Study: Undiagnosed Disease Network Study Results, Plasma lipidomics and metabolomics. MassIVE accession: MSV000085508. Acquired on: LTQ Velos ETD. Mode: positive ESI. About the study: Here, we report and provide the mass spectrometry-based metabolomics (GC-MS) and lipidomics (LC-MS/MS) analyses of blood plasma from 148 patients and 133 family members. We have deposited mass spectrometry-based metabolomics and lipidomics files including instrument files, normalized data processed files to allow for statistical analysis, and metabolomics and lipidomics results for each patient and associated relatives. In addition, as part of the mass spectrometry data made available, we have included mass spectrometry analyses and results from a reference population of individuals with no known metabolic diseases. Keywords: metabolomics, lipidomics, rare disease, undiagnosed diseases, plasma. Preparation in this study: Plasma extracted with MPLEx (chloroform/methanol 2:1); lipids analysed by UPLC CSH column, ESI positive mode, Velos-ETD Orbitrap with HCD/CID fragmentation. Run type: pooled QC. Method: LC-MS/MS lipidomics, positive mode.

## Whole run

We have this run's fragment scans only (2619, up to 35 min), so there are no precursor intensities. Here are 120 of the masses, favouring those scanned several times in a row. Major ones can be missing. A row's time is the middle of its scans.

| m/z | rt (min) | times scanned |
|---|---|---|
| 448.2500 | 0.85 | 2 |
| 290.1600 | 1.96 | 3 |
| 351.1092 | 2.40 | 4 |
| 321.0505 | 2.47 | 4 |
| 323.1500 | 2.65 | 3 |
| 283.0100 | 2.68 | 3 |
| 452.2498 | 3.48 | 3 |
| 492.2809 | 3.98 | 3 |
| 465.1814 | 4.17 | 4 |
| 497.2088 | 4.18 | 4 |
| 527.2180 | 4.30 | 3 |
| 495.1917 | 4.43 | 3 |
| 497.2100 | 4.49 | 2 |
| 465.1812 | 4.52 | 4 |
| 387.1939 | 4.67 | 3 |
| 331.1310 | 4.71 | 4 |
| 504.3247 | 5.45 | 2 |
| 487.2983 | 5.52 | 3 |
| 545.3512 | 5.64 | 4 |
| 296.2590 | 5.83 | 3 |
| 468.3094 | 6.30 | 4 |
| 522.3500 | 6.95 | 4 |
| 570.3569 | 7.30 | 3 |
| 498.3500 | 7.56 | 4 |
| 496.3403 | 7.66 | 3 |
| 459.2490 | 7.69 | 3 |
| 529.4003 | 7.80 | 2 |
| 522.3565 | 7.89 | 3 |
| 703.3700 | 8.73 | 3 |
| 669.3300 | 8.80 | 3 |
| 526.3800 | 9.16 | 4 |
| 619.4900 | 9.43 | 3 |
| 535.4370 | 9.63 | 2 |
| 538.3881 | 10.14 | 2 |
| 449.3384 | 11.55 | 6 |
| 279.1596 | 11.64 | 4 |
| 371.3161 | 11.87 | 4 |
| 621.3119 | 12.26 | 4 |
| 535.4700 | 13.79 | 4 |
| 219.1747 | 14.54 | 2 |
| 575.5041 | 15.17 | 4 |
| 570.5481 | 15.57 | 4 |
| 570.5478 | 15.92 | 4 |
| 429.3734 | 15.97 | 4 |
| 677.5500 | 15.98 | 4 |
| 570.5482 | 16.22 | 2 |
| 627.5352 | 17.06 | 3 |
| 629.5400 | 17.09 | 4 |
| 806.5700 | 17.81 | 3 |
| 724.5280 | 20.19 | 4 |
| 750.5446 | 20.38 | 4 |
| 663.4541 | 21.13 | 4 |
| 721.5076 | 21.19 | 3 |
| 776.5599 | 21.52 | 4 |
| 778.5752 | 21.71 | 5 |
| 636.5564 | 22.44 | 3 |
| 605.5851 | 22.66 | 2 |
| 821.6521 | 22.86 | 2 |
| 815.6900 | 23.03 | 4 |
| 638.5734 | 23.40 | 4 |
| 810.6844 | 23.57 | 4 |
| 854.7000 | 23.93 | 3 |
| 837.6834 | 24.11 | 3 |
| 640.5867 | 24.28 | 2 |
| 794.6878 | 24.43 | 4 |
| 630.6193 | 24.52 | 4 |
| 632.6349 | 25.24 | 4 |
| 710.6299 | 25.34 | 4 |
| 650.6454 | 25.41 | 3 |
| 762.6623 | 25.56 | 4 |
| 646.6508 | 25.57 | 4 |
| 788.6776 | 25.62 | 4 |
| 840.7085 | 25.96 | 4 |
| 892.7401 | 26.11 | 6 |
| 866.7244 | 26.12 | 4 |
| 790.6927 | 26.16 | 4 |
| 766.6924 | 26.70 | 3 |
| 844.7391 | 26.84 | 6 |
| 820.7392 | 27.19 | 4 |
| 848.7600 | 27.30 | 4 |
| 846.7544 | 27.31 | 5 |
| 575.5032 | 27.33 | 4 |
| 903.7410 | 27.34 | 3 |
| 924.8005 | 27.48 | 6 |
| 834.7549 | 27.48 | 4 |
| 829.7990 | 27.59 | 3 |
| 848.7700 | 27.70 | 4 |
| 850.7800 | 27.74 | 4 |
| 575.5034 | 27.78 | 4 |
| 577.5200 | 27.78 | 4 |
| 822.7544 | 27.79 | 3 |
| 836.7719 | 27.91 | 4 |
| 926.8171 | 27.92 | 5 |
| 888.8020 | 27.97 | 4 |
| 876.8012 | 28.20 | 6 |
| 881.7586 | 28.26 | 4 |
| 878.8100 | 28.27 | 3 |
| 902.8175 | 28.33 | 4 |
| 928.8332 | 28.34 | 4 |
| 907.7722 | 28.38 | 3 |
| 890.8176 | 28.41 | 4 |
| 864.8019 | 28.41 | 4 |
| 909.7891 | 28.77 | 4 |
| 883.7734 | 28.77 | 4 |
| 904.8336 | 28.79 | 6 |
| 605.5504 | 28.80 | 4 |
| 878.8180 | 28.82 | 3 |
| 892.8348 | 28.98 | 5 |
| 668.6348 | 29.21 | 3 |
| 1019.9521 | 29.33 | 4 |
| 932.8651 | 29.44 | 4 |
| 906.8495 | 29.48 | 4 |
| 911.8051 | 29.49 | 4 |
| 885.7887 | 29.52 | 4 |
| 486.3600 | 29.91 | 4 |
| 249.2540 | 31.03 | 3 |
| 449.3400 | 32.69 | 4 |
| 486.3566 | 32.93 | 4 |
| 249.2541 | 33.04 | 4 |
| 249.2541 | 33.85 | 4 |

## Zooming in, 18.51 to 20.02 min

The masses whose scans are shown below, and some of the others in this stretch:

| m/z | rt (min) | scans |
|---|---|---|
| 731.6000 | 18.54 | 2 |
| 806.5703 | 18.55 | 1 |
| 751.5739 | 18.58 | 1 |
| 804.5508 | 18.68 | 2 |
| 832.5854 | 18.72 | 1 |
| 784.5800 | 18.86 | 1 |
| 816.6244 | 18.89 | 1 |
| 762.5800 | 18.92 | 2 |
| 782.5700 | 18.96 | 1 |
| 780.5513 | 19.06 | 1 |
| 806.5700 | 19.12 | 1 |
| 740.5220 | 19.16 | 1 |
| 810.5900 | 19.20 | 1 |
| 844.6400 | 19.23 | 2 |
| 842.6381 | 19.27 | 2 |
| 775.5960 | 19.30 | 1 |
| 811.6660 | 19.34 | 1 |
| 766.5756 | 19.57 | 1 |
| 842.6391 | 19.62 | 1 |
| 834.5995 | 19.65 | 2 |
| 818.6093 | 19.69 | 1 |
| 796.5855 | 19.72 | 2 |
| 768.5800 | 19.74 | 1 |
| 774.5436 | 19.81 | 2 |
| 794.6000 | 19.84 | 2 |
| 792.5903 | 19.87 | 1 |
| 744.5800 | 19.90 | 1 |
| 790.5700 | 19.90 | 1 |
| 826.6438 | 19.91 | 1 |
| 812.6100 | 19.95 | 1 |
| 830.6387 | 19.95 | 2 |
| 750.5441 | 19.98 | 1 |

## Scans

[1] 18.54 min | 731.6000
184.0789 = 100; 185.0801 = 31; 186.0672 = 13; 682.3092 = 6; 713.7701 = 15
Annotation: Tentative composition C41H82N2O6P+. What was isolated is the M+2 isotope of that ion.

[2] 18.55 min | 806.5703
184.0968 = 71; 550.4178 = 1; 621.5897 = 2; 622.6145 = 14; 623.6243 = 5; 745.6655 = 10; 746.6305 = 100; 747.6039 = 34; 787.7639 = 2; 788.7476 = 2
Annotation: Tentative composition C46H81NO8P+. A better scan would help confirm this.

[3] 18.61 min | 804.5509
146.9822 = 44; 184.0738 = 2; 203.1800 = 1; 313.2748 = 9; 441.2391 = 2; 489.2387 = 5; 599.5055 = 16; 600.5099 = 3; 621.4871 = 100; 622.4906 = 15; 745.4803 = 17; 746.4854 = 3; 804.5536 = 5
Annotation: C44H80NNaO8P+; most likely C44H80NO8P as [M+Na]+. No structure assigned.
Peak assignments: 146.9822 = C2H5NaO4P+ | 313.2748 = C19H37O3+ | 489.2387 = C25H39NaO6P+ | 745.4803 = C41H71NaO8P+ | 804.5536 = precursor

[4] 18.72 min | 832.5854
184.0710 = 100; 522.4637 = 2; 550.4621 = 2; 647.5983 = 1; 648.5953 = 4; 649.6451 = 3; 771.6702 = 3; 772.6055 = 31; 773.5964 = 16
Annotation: The ion is C48H83NO8P+.

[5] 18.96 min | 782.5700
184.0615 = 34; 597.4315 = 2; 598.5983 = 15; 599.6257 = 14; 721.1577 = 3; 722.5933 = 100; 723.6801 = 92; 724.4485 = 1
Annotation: Tentative composition C44H81NO8P+.

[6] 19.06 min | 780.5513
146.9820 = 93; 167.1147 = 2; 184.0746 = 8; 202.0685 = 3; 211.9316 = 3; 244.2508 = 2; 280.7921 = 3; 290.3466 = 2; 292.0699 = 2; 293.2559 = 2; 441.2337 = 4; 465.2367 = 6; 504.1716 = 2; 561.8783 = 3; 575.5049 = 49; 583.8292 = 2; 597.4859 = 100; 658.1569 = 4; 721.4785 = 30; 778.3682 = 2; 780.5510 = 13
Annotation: C42H80NNaO8P+; most likely C42H80NO8P as [M+Na]+. No structure assigned.
Peak assignments: 146.9820 = C2H5NaO4P+ | 465.2367 = C23H39NaO6P+ | 721.4785 = C39H71NaO8P+ | 780.5510 = precursor

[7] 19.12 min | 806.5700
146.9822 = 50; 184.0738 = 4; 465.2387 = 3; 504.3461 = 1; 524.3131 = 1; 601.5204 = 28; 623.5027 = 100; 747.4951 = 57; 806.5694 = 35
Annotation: Probably PC 36:3, C44H82NO8P, as [M+Na]+.
Peak assignments: 146.9822 = C2H5NaO4P+ | 747.4951 = C41H73NaO8P+ | 806.5694 = precursor

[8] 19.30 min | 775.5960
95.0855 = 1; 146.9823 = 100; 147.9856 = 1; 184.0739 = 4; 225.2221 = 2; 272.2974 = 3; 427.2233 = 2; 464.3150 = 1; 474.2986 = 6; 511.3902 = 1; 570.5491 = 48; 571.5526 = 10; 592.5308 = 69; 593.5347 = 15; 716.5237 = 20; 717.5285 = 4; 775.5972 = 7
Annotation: Tentative composition C42H84N2O8P+. A better scan would help confirm this.
Peak assignments: 184.0739 = C5H15NO4P+ | 474.2986 = C24H45NO6P+ | 592.5308 = C37H70NO4+ | 716.5237 = C39H75NO8P+ | 775.5972 = precursor

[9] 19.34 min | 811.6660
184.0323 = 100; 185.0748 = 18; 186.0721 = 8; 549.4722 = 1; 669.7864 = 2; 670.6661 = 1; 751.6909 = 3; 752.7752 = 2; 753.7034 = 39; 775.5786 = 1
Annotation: Tentatively the lipid SM 42:3;O2 (C47H91N2O6P, [M+H]+). A better scan would help confirm this.

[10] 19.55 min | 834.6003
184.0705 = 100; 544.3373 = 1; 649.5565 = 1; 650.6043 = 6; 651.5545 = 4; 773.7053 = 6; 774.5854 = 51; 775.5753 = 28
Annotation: Tentative composition C48H85NO8P+.

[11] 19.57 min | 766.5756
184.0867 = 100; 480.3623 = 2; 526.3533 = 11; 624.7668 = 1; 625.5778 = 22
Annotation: Tentatively the lipid PC 36:3 (C44H82NO8P, [M+H-H2O]+). A better scan would help confirm this.

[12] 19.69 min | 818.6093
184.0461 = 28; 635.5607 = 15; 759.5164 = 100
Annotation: Tentative composition C48H85NO7P+. A better scan would help confirm this.

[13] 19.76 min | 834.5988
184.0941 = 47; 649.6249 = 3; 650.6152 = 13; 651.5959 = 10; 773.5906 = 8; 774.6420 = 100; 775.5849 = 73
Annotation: Tentative composition C48H85NO8P+. A better scan would help confirm this.

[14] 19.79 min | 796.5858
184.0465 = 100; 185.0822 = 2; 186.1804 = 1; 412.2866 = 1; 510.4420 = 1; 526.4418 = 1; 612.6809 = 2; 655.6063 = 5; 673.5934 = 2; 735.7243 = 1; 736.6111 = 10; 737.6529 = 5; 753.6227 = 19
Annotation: Tentative composition C45H83NO8P+.

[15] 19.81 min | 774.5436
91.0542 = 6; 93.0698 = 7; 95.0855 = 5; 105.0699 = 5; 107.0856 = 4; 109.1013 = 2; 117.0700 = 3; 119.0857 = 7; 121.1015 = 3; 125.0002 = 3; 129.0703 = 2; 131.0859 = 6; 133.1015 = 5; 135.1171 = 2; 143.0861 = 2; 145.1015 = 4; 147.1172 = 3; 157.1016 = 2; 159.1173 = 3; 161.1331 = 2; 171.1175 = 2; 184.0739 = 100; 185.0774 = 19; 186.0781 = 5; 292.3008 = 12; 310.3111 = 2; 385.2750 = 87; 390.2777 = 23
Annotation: The ion is C45H77NO7P+.
Peak assignments: 91.0542 = C7H7+ | 93.0698 = C7H9+ | 95.0855 = C7H11+ | 105.0699 = C8H9+ | 107.0856 = C8H11+ | 119.0857 = C9H11+ | 131.0859 = C10H11+ | 133.1015 = C10H13+ | 184.0739 = C5H15NO4P+ | 292.3008 = C20H38N+ | 385.2750 = C25H37O3+

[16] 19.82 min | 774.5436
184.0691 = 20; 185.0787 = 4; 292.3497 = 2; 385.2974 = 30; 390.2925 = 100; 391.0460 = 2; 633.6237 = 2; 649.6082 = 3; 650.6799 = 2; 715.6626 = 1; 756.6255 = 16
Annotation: The ion is C45H77NO7P+. Class: Glycerophospholipids. A better scan would help confirm this.

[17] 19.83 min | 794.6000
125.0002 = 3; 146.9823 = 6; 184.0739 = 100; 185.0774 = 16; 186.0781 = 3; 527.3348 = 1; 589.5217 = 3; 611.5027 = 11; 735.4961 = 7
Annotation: Tentative composition C46H85NO7P+.
Peak assignments: 184.0739 = C5H15NO4P+

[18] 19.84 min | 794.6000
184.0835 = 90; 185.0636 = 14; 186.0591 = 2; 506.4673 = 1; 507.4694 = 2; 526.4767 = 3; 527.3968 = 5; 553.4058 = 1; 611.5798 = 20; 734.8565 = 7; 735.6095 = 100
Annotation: Tentative composition C46H83NO7P+. What was isolated is the M+2 isotope of that ion.

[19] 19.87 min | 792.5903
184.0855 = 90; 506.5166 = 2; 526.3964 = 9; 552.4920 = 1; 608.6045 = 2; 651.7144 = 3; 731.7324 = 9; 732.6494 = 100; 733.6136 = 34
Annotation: Tentative composition C46H83NO7P+. A better scan would help confirm this. Much of the strong signal is not assigned to this ion.

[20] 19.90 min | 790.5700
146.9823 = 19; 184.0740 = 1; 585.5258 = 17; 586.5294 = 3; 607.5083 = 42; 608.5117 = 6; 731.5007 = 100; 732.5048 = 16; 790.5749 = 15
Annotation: C44H82NNaO7P+; most likely C44H82NO7P as [M+Na]+. No structure assigned. Class: Glycerophospholipids.
Peak assignments: 146.9823 = C2H5NaO4P+ | 731.5007 = C41H73NaO7P+ | 790.5749 = precursor

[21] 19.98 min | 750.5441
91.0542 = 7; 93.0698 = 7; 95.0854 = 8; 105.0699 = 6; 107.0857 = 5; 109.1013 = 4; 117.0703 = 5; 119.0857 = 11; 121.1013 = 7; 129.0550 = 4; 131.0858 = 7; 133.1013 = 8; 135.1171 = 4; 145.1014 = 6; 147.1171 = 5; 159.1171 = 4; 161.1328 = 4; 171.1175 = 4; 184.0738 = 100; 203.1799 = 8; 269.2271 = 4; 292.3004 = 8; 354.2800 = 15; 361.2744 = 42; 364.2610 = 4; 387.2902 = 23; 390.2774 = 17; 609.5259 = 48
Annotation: The ion is C43H77NO7P+.
Peak assignments: 91.0542 = C7H7+ | 93.0698 = C7H9+ | 95.0854 = C7H11+ | 105.0699 = C8H9+ | 107.0857 = C8H11+ | 109.1013 = C8H13+ | 117.0703 = C9H9+ | 119.0857 = C9H11+ | 121.1013 = C9H13+ | 129.0550 = C6H9O3+ | 131.0858 = C10H11+ | 133.1013 = C10H13+ | 135.1171 = C10H15+ | 145.1014 = C11H13+ | 147.1171 = C11H15+ | 159.1171 = C12H15+ | 161.1328 = C12H17+ | 184.0738 = C5H15NO4P+ | 203.1799 = C15H23+ | 292.3004 = C20H38N+ | 354.2800 = C24H36NO+ | 361.2744 = C23H37O3+ | 364.2610 = C18H39NO4P+ | 387.2902 = C25H39O3+ | 390.2774 = C20H41NO4P+ | 609.5259 = C41H69O3+

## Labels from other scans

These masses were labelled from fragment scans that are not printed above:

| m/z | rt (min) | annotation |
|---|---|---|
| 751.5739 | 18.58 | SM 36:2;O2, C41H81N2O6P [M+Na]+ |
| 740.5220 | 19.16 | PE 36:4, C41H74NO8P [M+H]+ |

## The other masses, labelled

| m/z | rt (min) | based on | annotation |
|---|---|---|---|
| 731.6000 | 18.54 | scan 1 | perhaps an isotope peak of C41H82N2O6P+ |
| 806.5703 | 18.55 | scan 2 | tentatively C46H81NO8P+ |
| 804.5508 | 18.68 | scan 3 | probably C44H80NO8P [M+Na]+ |
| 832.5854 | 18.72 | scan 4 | probably C48H83NO8P+ |
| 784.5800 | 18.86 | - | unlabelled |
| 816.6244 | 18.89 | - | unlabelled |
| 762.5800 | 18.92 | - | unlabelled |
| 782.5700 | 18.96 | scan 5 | tentatively C44H81NO8P+ |
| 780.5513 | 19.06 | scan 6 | probably C42H80NO8P [M+Na]+ |
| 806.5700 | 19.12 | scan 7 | likely PC 36:3, C44H82NO8P [M+Na]+ |
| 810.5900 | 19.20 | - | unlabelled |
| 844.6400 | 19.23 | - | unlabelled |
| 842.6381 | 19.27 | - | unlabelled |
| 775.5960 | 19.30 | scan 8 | tentatively C42H84N2O8P+ |
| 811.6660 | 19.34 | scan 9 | tentatively SM 42:3;O2, C47H91N2O6P [M+H]+ |
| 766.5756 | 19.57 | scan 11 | tentatively PC 36:3, C44H82NO8P [M+H-H2O]+ |
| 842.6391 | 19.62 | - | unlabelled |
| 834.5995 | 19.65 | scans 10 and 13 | tentatively C48H85NO8P+ |
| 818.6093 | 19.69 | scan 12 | tentatively C48H85NO7P+ |
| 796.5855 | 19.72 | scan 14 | tentatively C45H83NO8P+ |
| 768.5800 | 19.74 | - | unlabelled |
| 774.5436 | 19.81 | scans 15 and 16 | C45H77NO7P+ |
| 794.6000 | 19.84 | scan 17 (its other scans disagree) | tentatively C46H85NO7P+ |
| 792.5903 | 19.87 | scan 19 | tentatively C46H83NO7P+ (the spectrum may be mixed) |
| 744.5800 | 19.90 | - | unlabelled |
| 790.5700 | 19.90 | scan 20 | probably C44H82NO7P [M+Na]+ |
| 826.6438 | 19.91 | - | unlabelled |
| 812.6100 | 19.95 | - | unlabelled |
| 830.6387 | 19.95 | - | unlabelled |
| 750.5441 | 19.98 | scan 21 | C43H77NO7P+ |